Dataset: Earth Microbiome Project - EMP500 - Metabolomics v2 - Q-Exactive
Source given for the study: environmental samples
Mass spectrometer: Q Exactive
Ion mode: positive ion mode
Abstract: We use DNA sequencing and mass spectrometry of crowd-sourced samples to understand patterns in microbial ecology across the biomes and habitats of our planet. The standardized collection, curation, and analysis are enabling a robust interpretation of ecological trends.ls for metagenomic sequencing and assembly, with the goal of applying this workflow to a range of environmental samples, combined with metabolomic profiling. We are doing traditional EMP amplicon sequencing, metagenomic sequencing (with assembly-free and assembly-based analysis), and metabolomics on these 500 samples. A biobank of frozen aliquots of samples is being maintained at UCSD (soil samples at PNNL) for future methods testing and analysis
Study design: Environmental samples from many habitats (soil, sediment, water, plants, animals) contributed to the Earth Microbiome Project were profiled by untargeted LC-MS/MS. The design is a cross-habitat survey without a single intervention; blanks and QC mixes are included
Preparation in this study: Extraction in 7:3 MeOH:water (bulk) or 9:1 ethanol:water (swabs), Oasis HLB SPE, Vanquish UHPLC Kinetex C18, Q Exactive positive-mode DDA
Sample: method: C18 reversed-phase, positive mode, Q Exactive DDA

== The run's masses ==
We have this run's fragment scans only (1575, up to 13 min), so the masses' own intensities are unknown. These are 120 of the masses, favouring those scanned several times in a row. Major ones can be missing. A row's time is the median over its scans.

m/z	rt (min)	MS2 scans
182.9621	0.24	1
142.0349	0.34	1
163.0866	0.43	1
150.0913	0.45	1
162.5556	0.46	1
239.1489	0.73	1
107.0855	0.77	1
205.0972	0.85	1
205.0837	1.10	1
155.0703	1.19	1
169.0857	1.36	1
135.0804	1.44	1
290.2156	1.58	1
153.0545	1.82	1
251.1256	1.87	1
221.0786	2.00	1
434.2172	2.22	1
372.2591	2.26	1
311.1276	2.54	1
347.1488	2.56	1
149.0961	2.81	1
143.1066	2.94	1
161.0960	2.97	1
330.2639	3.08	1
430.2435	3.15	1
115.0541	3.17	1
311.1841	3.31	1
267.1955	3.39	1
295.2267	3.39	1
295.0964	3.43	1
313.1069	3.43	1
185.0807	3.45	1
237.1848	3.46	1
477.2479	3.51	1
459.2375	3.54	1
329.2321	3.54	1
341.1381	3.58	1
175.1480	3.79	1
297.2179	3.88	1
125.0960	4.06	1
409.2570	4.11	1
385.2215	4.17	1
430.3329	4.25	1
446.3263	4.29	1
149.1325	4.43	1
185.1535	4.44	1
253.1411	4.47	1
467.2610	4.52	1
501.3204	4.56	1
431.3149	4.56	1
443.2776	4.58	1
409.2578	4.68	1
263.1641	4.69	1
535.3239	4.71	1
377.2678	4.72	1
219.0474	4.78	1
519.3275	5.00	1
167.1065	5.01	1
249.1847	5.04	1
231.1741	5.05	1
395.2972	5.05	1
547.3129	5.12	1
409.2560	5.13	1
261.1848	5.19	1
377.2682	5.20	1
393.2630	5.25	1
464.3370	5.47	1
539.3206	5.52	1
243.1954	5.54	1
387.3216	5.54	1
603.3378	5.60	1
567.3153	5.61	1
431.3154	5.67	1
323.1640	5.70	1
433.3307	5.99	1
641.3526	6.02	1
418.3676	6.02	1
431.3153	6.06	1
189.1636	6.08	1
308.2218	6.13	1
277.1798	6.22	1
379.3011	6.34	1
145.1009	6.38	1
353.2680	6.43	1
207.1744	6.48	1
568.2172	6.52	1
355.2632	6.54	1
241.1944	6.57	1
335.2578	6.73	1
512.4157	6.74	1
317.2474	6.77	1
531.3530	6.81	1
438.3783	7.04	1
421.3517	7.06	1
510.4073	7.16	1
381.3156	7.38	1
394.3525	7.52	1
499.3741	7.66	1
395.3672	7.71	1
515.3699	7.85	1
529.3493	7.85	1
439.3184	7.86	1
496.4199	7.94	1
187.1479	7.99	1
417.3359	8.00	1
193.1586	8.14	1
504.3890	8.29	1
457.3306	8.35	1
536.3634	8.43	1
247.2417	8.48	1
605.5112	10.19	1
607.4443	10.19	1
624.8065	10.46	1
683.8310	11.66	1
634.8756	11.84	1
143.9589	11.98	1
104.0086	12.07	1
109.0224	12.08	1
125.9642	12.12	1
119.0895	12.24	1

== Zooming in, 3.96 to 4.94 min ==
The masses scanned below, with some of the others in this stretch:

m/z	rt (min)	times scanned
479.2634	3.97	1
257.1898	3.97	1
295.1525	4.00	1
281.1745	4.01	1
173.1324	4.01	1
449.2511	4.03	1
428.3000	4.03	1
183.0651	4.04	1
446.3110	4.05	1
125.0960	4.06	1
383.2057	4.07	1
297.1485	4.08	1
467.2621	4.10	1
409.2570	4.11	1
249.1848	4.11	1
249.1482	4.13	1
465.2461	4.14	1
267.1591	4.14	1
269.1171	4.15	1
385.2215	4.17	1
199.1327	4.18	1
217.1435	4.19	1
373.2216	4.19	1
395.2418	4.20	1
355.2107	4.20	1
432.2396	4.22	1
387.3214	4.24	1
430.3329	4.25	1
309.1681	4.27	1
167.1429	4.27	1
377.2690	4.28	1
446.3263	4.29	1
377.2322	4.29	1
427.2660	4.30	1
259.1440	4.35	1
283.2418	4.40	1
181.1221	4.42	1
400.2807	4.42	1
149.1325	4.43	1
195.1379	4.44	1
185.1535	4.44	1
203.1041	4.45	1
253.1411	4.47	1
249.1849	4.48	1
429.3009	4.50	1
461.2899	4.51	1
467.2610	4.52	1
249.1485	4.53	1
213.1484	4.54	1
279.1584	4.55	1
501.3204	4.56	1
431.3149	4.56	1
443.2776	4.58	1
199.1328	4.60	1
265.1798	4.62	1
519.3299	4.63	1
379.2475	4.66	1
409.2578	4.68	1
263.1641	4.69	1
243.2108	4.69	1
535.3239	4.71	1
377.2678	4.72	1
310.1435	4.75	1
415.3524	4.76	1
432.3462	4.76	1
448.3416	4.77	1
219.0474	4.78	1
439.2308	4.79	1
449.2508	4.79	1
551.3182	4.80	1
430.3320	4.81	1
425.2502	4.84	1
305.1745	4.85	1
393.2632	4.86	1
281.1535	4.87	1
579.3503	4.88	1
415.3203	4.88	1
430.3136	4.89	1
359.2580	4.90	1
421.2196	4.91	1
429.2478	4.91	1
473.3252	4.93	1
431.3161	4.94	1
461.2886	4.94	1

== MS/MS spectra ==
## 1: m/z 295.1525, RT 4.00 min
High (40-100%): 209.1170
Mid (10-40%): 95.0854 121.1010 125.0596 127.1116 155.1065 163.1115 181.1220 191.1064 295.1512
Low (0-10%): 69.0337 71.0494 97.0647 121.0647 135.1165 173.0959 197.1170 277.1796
Fragments with one fitting formula: 163.1115 C11H15O+, 155.1065 C9H15O2+, 135.1165 C10H15+, 127.1116 C8H15O+, 125.0596 C7H9O2+, 121.0647 C8H9O+, 97.0647 C6H9O+, 95.0854 C7H11+, 71.0494 C4H7O+, 69.0337 C4H5O+.

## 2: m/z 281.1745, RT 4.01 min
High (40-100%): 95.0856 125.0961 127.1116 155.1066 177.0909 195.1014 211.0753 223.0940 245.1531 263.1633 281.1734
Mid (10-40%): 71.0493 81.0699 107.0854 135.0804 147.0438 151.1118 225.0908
Likely formula C16H24O4 ([M+H]+, ion C16H25O4+).
Annotated peaks:
71.0493 C4H7O+
81.0699 C6H9+
95.0856 C7H11+
107.0854 C8H11+
125.0961 C8H13O+
127.1116 C8H15O+
135.0804 C9H11O+
147.0438 C9H7O2+
151.1118 C10H15O+
155.1066 C9H15O2+
177.0909 C11H13O2+
195.1014 C11H15O3+ (C5H10O lost)
245.1531 C16H21O2+ (2 H2O lost)
263.1633 C16H23O3+ (H2O lost)
281.1734 precursor

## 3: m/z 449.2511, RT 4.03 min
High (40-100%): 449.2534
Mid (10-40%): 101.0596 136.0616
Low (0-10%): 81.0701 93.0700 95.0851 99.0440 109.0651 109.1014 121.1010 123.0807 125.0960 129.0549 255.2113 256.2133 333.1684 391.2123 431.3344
Fragments with one fitting formula: 136.0616 C5H6N5+, 129.0549 C6H9O3+, 125.0960 C8H13O+, 123.0807 C8H11O+, 109.1014 C8H13+, 109.0651 C7H9O+, 101.0596 C5H9O2+, 99.0440 C5H7O2+, 95.0851 C7H11+, 93.0700 C7H9+, 81.0701 C6H9+.

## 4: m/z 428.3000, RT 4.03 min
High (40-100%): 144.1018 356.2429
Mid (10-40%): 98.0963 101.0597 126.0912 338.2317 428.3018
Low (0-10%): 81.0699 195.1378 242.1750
Tentative composition C23H42NO6+.
Annotated peaks:
81.0699 C6H9+
98.0963 C6H12N+
101.0597 C5H9O2+
126.0912 C7H12NO+
144.1018 C7H14NO2+
195.1378 C12H19O2+
242.1750 C13H24NO3+
338.2317 C19H32NO4+ (C4H10O2 lost)
356.2429 C19H34NO5+ (C4H8O lost)
428.3018 precursor

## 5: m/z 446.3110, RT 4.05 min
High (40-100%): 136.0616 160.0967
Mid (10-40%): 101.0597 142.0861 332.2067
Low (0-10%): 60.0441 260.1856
Tentative composition C23H44NO7+.
Possible structures for C23H43NO7 [M+H]+ (probability):
CCC1CCC(C)C(OC2C(C)CC(C)C(OC3OCC(C)(O)C(NC)C3O)C2O)O1, p=33%
other, p=67%
Annotated peaks:
60.0441 C2H6NO+
101.0597 C5H9O2+
142.0861 C7H12NO2+
160.0967 C7H14NO3+
260.1856 C13H26NO4+
332.2067 C16H30NO6+

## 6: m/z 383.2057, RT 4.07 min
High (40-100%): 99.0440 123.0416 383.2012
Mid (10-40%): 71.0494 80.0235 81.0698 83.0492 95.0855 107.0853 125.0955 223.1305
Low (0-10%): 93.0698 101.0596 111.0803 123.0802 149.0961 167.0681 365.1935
Fragments with one fitting formula: 149.0961 C10H13O+, 123.0802 C8H11O+, 111.0803 C7H11O+, 107.0853 C8H11+, 101.0596 C5H9O2+, 99.0440 C5H7O2+, 95.0855 C7H11+, 93.0698 C7H9+, 83.0492 C5H7O+, 81.0698 C6H9+, 71.0494 C4H7O+.

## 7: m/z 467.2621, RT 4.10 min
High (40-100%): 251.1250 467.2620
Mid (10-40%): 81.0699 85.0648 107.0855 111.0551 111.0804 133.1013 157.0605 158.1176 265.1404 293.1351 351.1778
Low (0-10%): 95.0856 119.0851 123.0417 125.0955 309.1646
Tentative composition C23H40NaO8+. A better scan would help confirm this.
Annotated peaks:
81.0699 C6H9+
85.0648 C5H9O+
95.0856 C7H11+
107.0855 C8H11+
111.0804 C7H11O+
119.0851 C9H11+
123.0417 C5H8NaO2+
125.0955 C8H13O+
251.1250 C12H20NaO4+
265.1404 C13H22NaO4+
293.1351 C14H22NaO5+
351.1778 C17H28NaO6+
467.2620 precursor

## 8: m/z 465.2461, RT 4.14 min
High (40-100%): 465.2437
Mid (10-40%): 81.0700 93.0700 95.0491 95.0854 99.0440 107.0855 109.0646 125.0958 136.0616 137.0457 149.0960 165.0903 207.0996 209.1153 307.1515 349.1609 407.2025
Tentative composition C23H38NaO8+. A better scan would help confirm this.
Annotated peaks:
81.0700 C6H9+
93.0700 C7H9+
95.0491 C6H7O+
95.0854 C7H11+
99.0440 C5H7O2+
107.0855 C8H11+
109.0646 C7H9O+
125.0958 C8H13O+
149.0960 C10H13O+
165.0903 C10H13O2+
207.0996 C10H16NaO3+
209.1153 C10H18NaO3+
307.1515 C15H24NaO5+
349.1609 C17H26NaO6+
407.2025 C20H32NaO7+ (C3H6O lost)
465.2437 precursor

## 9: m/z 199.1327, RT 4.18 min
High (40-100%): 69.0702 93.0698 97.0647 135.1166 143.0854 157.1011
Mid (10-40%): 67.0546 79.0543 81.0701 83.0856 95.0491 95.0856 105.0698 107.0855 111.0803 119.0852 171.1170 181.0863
Composition C11H19O3+; not identified further.
Annotated peaks:
67.0546 C5H7+
69.0702 C5H9+
79.0543 C6H7+
81.0701 C6H9+
83.0856 C6H11+
93.0698 C7H9+
95.0491 C6H7O+
95.0856 C7H11+
97.0647 C6H9O+
105.0698 C8H9+
107.0855 C8H11+ (C3H8O3 lost)
111.0803 C7H11O+ (C4H8O2 lost)
119.0852 C9H11+
135.1166 C10H15+ (CH2O2 + H2O lost)

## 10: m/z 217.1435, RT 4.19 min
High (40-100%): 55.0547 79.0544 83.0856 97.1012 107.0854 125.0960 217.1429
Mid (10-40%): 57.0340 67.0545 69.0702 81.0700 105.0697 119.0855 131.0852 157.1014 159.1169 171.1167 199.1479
A weak lead: MG 8:0;O, C11H22O5, [M+H-H2O]+.
Annotated peaks:
55.0547 C4H7+
57.0340 C3H5O+
67.0545 C5H7+
69.0702 C5H9+
79.0544 C6H7+
81.0700 C6H9+
83.0856 C6H11+
97.1012 C7H13+
105.0697 C8H9+
107.0854 C8H11+
119.0855 C9H11+
125.0960 C8H13O+ (C3H8O3 lost)
131.0852 C10H11+
217.1429 precursor

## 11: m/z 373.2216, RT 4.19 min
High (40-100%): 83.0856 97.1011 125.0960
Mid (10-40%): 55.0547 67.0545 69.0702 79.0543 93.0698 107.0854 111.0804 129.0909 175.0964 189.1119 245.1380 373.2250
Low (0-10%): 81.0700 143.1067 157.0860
Tentative composition C19H33O7+.
Annotated peaks:
55.0547 C4H7+
67.0545 C5H7+
69.0702 C5H9+
79.0543 C6H7+
81.0700 C6H9+
83.0856 C6H11+
93.0698 C7H9+
97.1011 C7H13+
107.0854 C8H11+
111.0804 C7H11O+
125.0960 C8H13O+
129.0909 C7H13O2+
143.1067 C8H15O2+
157.0860 C8H13O3+
175.0964 C8H15O4+
189.1119 C9H17O4+
245.1380 C12H21O5+
373.2250 precursor

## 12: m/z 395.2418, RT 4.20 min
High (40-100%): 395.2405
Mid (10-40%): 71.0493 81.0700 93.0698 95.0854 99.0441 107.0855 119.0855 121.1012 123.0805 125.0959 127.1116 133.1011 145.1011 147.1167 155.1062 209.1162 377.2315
Tentative composition C22H35O6+.
Possible structures for C22H34O6 [M+H]+ (probability):
CC1(C)OC2(CCC(C)(C3CCC(C4(C)CCC(=O)O4)O3)O2)C2(C)CCC1O2, p=23%
other, p=77%
Annotated peaks:
71.0493 C4H7O+
81.0700 C6H9+
93.0698 C7H9+
95.0854 C7H11+
99.0441 C5H7O2+
107.0855 C8H11+
119.0855 C9H11+
123.0805 C8H11O+
125.0959 C8H13O+
127.1116 C8H15O+
147.1167 C11H15+
155.1062 C9H15O2+
209.1162 C12H17O3+
377.2315 C22H33O5+ (H2O lost)
395.2405 precursor

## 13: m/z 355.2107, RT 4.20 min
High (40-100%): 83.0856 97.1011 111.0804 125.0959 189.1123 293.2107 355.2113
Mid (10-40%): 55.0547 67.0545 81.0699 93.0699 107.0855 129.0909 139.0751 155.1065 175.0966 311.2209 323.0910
Tentative composition C19H31O6+.
Annotated peaks:
55.0547 C4H7+
67.0545 C5H7+
81.0699 C6H9+
83.0856 C6H11+
93.0699 C7H9+
97.1011 C7H13+
107.0855 C8H11+
111.0804 C7H11O+
125.0959 C8H13O+
129.0909 C7H13O2+
139.0751 C8H11O2+
155.1065 C9H15O2+
175.0966 C8H15O4+
189.1123 C9H17O4+
293.2107 C18H29O3+ (CH2O3 lost)
311.2209 C18H31O4+ (CO2 lost)
355.2113 precursor

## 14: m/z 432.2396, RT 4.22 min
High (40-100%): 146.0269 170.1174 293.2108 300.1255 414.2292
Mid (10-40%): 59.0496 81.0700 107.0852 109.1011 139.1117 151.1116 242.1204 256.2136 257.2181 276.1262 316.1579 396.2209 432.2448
Tentative composition C21H38NO6S+. A better scan would help confirm this.
Annotated peaks:
59.0496 C3H7O+
81.0700 C6H9+
107.0852 C8H11+
109.1011 C8H13+
139.1117 C9H15O+
146.0269 C5H8NO2S+
151.1116 C10H15O+
170.1174 C9H16NO2+
242.1204 C12H20NO2S+
276.1262 C12H22NO4S+
293.2108 C18H29O3+
300.1255 C14H22NO4S+
316.1579 C15H26NO4S+
396.2209 C21H34NO4S+ (2 H2O lost)
432.2448 precursor

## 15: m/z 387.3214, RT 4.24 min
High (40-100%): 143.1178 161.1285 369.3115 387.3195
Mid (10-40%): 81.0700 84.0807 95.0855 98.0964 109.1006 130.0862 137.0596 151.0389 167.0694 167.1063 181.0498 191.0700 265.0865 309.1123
Likely formula C21H42N2O4 ([M+H]+, ion C21H43N2O4+).
Annotated peaks:
81.0700 C6H9+
84.0807 C5H10N+
95.0855 C7H11+
98.0964 C6H12N+
109.1006 C8H13+
130.0862 C6H12NO2+
137.0596 C8H9O2+
143.1178 C7H15N2O+
151.0389 C8H7O3+
161.1285 C7H17N2O2+
167.0694 C9H11O3+
167.1063 C10H15O2+
369.3115 C21H41N2O3+ (H2O lost)
387.3195 precursor

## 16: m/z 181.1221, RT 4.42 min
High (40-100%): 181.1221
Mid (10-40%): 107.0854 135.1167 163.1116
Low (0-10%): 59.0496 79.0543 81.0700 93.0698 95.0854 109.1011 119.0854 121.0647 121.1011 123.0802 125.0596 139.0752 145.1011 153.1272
Neutral formula C11H16O2 ([M+H]+); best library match Dihydroactinidiolide, SMILES C1CCC2(C)OC(=O)C=C2C1(C)C. (Organoheterocyclic compounds / Benzofurans).
Annotated peaks:
59.0496 C3H7O+
79.0543 C6H7+
81.0700 C6H9+
93.0698 C7H9+ (C4H8O2 lost)
95.0854 C7H11+ (C4H6O2 lost)
107.0854 C8H11+ (C3H6O2 lost)
109.1011 C8H13+ (C3H4O2 lost)
119.0854 C9H11+ (C2H6O2 lost)
121.0647 C8H9O+ (C3H8O lost)
123.0802 C8H11O+ (C3H6O lost)
125.0596 C7H9O2+ (C4H8 lost)
135.1167 C10H15+ (CH2O2 lost)
139.0752 C8H11O2+ (C3H6 lost)
153.1272 C10H17O+ (CO lost)
163.1116 C11H15O+ (H2O lost)
181.1221 precursor

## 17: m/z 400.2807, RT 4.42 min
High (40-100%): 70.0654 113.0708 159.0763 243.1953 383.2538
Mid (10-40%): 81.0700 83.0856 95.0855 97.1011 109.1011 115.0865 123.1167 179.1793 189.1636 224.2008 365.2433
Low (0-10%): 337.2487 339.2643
Level 3: related to the [M+H]+ ion of 3-hydroxylauroyl citrulline, CCCCCCCCCC(O)CC(=O)NC(CCCNC(N)=O)C(=O)O, with +C2H2 (+26.0157 Da). (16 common, 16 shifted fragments) Formula C20H37N3O5, [M+H]+. Probably C2H2 more (two carbons and a double bond); the site is not known. Treat the relationship as a lead only.
Annotated peaks:
70.0654 C4H8N+
81.0700 C6H9+
83.0856 C6H11+
95.0855 C7H11+
97.1011 C7H13+
109.1011 C8H13+
113.0708 C5H9N2O+
115.0865 C5H11N2O+
123.1167 C9H15+
159.0763 C6H11N2O3+
189.1636 C14H21+
224.2008 C14H26NO+
337.2487 C19H33N2O3+ (CH5NO2 lost)
339.2643 C19H35N2O3+ (CH3NO2 lost)
365.2433 C20H33N2O4+ (H2O + NH3 lost)
383.2538 C20H35N2O5+ (NH3 lost)

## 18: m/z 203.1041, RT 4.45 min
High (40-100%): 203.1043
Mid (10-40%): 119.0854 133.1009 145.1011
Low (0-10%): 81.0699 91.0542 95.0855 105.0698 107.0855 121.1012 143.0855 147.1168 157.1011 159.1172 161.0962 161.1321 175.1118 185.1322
Comes out with scan 16, and the two masses fit one molecule, C11H16O2, as [M+H]+ there and [M+Na]+ here. That would make the ion C11H16NaO2+.
Annotated peaks:
81.0699 C6H9+
91.0542 C7H7+
95.0855 C7H11+
105.0698 C8H9+ (C3H7NaO2 lost)
107.0855 C8H11+ (C3H5NaO2 lost)
119.0854 C9H11+ (C2H5NaO2 lost)
143.0855 C11H11+
161.0962 C11H13O+
203.1043 precursor

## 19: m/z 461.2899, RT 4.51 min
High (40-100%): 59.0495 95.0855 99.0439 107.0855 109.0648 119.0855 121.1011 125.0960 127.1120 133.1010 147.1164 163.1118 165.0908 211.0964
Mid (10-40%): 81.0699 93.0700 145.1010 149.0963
Composition C27H41O6+; not identified further.
Annotated peaks:
59.0495 C3H7O+
81.0699 C6H9+
93.0700 C7H9+
95.0855 C7H11+
99.0439 C5H7O2+
107.0855 C8H11+
109.0648 C7H9O+
119.0855 C9H11+
125.0960 C8H13O+
127.1120 C8H15O+
147.1164 C11H15+
149.0963 C10H13O+
163.1118 C11H15O+
165.0908 C10H13O2+
211.0964 C11H15O4+

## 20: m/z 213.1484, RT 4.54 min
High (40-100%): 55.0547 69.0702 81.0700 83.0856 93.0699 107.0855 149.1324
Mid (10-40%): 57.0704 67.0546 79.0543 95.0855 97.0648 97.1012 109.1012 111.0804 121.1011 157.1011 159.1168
Dodecanedioic acid, C12H22O4, [M+H-H2O]+, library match (level 2). SMILES O=C(O)CCCCCCCCCCC(=O)O Shorthand FA 12:1;O2. Chain, branch and double-bond positions are not determined.
Annotated peaks:
55.0547 C4H7+
57.0704 C4H9+
67.0546 C5H7+
69.0702 C5H9+
79.0543 C6H7+
81.0700 C6H9+
83.0856 C6H11+
93.0699 C7H9+
95.0855 C7H11+
97.0648 C6H9O+
97.1012 C7H13+
107.0855 C8H11+
109.1012 C8H13+
111.0804 C7H11O+
149.1324 C11H17+ (CH2O2 + H2O lost)
159.1168 C12H15+ (3 H2O lost)

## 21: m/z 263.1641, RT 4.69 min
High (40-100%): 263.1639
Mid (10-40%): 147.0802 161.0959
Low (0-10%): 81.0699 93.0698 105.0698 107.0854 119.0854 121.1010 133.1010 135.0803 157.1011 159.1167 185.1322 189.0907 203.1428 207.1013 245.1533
Level 3: related to the [M+H]+ ion of 1,7,7-Trimethyl-1,2,3,3a,5a,6,7,8-Octahydrocyclopenta[c]pentalene-4-Carboxylic Acid, CC1CCC2C(C(=O)O)=CC3CC(C)(C)CC132, with +CO (+27.9949 Da). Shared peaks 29, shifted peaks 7. That gives C16H22O3 ([M+H]+). The scaffold is a hypothesis.
Annotated peaks:
81.0699 C6H9+
93.0698 C7H9+
105.0698 C8H9+
107.0854 C8H11+
119.0854 C9H11+
135.0803 C9H11O+
147.0802 C10H11O+
157.1011 C12H13+
159.1167 C12H15+
161.0959 C11H13O+
189.0907 C12H13O2+ (C4H10O lost)
203.1428 C14H19O+ (C2H4O2 lost)
245.1533 C16H21O2+ (H2O lost)
263.1639 precursor

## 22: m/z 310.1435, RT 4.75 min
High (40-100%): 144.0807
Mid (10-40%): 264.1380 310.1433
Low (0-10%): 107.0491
Likely formula C19H19NO3 ([M+H]+, ion C19H20NO3+).
Annotated peaks:
107.0491 C7H7O+
144.0807 C10H10N+
264.1380 C18H18NO+ (CH2O2 lost)
310.1433 precursor

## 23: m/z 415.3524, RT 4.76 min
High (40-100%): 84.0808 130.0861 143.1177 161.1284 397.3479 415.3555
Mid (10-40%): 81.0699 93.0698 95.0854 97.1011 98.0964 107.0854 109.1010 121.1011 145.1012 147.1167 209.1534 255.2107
Fragments with one fitting formula: 161.1284 C7H17N2O2+, 147.1167 C11H15+, 143.1177 C7H15N2O+, 130.0861 C6H12NO2+, 109.1010 C8H13+, 107.0854 C8H11+, 98.0964 C6H12N+, 97.1011 C7H13+, 95.0854 C7H11+, 93.0698 C7H9+, 84.0808 C5H10N+, 81.0699 C6H9+.

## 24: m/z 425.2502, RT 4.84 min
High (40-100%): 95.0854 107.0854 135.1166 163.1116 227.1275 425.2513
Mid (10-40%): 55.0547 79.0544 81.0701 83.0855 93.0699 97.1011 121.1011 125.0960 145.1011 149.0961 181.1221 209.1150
Tentative formulas, best first: C21H38NaO7+, score 0.09. Fragments with one fitting formula: 163.1116 C11H15O+, 149.0961 C10H13O+, 135.1166 C10H15+, 125.0960 C8H13O+, 107.0854 C8H11+, 97.1011 C7H13+, 95.0854 C7H11+, 93.0699 C7H9+, 83.0855 C6H11+, 81.0701 C6H9+, 79.0544 C6H7+, 55.0547 C4H7+.

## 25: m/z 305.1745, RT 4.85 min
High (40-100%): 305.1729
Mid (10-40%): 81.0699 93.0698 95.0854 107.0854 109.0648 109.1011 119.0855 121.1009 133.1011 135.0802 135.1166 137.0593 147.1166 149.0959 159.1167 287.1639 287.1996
Composition C18H25O4+; not identified further. A better scan would help confirm this.
Annotated peaks:
81.0699 C6H9+
93.0698 C7H9+
95.0854 C7H11+
107.0854 C8H11+
109.0648 C7H9O+
109.1011 C8H13+
119.0855 C9H11+
135.0802 C9H11O+
135.1166 C10H15+
137.0593 C8H9O2+
147.1166 C11H15+
149.0959 C10H13O+
159.1167 C12H15+
287.1639 C18H23O3+ (H2O lost)
305.1729 precursor

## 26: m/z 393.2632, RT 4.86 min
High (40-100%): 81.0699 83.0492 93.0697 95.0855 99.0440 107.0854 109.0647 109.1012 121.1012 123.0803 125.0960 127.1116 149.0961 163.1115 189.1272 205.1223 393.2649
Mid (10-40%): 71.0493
Composition C23H37O5+; not identified further. A better scan would help confirm this.
Annotated peaks:
71.0493 C4H7O+
81.0699 C6H9+
83.0492 C5H7O+
93.0697 C7H9+
95.0855 C7H11+
99.0440 C5H7O2+
107.0854 C8H11+
109.0647 C7H9O+
109.1012 C8H13+
123.0803 C8H11O+
125.0960 C8H13O+
127.1116 C8H15O+
149.0961 C10H13O+
163.1115 C11H15O+
189.1272 C13H17O+
205.1223 C13H17O2+
393.2649 precursor

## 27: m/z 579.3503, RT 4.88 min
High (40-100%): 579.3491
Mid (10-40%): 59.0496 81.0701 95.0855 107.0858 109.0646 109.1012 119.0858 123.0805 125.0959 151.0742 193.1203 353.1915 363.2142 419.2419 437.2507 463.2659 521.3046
Fragments with one fitting formula: 125.0959 C8H13O+, 123.0805 C8H11O+, 119.0858 C9H11+, 109.1012 C8H13+, 109.0646 C7H9O+, 107.0858 C8H11+, 95.0855 C7H11+, 81.0701 C6H9+, 59.0496 C3H7O+.

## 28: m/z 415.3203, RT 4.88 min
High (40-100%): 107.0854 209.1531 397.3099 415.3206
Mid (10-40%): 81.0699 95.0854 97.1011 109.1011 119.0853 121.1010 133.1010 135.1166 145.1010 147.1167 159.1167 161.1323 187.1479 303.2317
Likely trihydroxycholestanoic acid, CC(CCCC(C)C1CCC2C3C(O)CC4CC(O)CCC4(C)C3CC(O)C12C)C(=O)O or a close isomer (C27H46O5, [M+H-2H2O]+).
Possible structures for C27H46O5 [M+H-2H2O]+ (probability):
trihydroxycholestanoic acid, CC(CCCC(C)C1CCC2C3C(O)CC4CC(O)CCC4(C)C3CC(O)C12C)C(=O)O, p=20%
CC(CCCC(C)C1CC(O)C2C3C(O)CC4CC(O)CCC4(C)C3CCC12C)C(=O)O, p=6%
CCC1C(O)C2C(CC(O)C3(C)C(C(C)CC(C)C(=O)O)CCC23)C2(C)CCC(O)CC12, p=4%
other, p=70%
Annotated peaks:
81.0699 C6H9+
95.0854 C7H11+
97.1011 C7H13+
107.0854 C8H11+
109.1011 C8H13+
119.0853 C9H11+
135.1166 C10H15+
147.1167 C11H15+
159.1167 C12H15+
161.1323 C12H17+
187.1479 C14H19+
209.1531 C13H21O2+
303.2317 C20H31O2+
397.3099 C27H41O2+ (H2O lost)
415.3206 precursor

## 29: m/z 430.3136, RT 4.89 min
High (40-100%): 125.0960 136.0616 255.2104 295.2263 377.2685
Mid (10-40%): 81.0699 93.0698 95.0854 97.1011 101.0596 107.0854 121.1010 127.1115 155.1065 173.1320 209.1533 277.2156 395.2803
Fragments with one fitting formula: 173.1320 C13H17+, 155.1065 C9H15O2+, 136.0616 C5H6N5+, 127.1115 C8H15O+, 125.0960 C8H13O+, 107.0854 C8H11+, 101.0596 C5H9O2+, 97.1011 C7H13+, 95.0854 C7H11+, 93.0698 C7H9+, 81.0699 C6H9+.

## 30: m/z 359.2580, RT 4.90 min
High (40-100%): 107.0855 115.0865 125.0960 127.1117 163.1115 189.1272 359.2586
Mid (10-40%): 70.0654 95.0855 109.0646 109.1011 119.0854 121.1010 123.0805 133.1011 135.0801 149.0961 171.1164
Fragments with one fitting formula: 171.1164 C13H15+, 163.1115 C11H15O+, 149.0961 C10H13O+, 135.0801 C9H11O+, 127.1117 C8H15O+, 125.0960 C8H13O+, 123.0805 C8H11O+, 119.0854 C9H11+, 115.0865 C5H11N2O+, 109.1011 C8H13+, 109.0646 C7H9O+, 107.0855 C8H11+, 95.0855 C7H11+, 70.0654 C4H8N+.

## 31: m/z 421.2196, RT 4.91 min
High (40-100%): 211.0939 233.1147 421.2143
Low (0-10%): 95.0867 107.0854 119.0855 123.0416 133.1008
Tentative formulas, best first: C21H34NaO7+, score 0.26. Fragments with one fitting formula: 107.0854 C8H11+.

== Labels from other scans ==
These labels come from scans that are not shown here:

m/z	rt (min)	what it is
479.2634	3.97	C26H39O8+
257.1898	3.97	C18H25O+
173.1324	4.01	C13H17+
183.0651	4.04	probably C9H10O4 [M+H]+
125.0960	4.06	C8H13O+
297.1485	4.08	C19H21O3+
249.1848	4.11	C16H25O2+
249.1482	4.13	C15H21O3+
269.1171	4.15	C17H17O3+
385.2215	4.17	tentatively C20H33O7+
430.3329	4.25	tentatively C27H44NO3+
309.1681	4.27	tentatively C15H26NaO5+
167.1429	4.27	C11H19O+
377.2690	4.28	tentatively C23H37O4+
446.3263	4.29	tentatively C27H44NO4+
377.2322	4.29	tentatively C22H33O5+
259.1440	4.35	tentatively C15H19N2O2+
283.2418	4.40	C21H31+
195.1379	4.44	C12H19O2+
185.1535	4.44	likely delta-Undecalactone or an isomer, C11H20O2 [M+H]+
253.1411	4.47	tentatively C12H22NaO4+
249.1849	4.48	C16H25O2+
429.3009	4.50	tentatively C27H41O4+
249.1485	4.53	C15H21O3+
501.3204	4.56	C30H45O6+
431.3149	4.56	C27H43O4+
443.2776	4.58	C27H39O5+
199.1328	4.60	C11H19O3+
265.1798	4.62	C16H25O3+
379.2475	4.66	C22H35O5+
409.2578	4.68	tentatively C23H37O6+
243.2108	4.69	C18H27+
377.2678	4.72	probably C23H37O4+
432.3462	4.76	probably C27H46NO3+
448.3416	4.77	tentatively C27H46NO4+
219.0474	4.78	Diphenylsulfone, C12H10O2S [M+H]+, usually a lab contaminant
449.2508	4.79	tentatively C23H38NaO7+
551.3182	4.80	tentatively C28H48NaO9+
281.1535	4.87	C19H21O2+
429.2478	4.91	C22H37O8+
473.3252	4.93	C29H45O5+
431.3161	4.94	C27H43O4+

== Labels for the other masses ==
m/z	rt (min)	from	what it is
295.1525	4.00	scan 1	unlabelled
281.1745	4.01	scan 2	probably C16H24O4 [M+H]+
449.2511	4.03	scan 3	unlabelled
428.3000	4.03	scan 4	tentatively C23H42NO6+
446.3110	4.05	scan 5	tentatively C23H44NO7+
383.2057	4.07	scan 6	unlabelled
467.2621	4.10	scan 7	tentatively C23H40NaO8+
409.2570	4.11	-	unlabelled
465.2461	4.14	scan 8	tentatively C23H38NaO8+
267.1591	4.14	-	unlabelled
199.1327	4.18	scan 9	C11H19O3+
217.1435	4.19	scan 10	tentatively MG 8:0;O, C11H22O5 [M+H-H2O]+
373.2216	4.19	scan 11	tentatively C19H33O7+
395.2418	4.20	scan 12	tentatively C22H35O6+
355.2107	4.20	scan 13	tentatively C19H31O6+
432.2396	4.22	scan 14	tentatively C21H38NO6S+
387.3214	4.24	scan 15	probably C21H42N2O4 [M+H]+
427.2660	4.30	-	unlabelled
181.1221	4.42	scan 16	putatively Dihydroactinidiolide, C11H16O2 [M+H]+
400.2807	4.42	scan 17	probably C20H37N3O5 [M+H]+
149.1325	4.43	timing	probably [M+H-2H2O]+ of the molecule that gives 185.1535 (likely delta-Undecalactone or an isomer)
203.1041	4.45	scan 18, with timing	probably [M+Na]+ of the molecule that gives 181.1221 (putatively Dihydroactinidiolide)
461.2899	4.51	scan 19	C27H41O6+
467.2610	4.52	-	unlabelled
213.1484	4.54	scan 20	putatively Dodecanedioic acid or an isomer, C12H22O4 [M+H-H2O]+
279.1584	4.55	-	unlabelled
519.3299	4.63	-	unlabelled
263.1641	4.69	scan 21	probably C16H22O3 [M+H]+
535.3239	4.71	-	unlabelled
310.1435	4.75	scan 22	probably C19H19NO3 [M+H]+
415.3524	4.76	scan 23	unlabelled
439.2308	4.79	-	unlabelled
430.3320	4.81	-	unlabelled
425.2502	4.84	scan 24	unlabelled
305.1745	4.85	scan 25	probably C18H25O4+
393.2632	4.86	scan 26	probably C23H37O5+
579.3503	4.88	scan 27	unlabelled
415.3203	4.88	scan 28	likely trihydroxycholestanoic acid or an isomer, C27H46O5 [M+H-2H2O]+
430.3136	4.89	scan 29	unlabelled
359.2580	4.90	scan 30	unlabelled
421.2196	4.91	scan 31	unlabelled
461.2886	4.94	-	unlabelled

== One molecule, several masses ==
- At 4.42 min, 2 masses probably come from one molecule, putatively Dihydroactinidiolide (C11H16O2): 181.1221 [M+H]+ and 203.1041 [M+Na]+.
- At 4.44 min, 2 masses probably come from one molecule, likely delta-Undecalactone or an isomer (C11H20O2): 185.1535 [M+H]+ and 149.1325 [M+H-2H2O]+.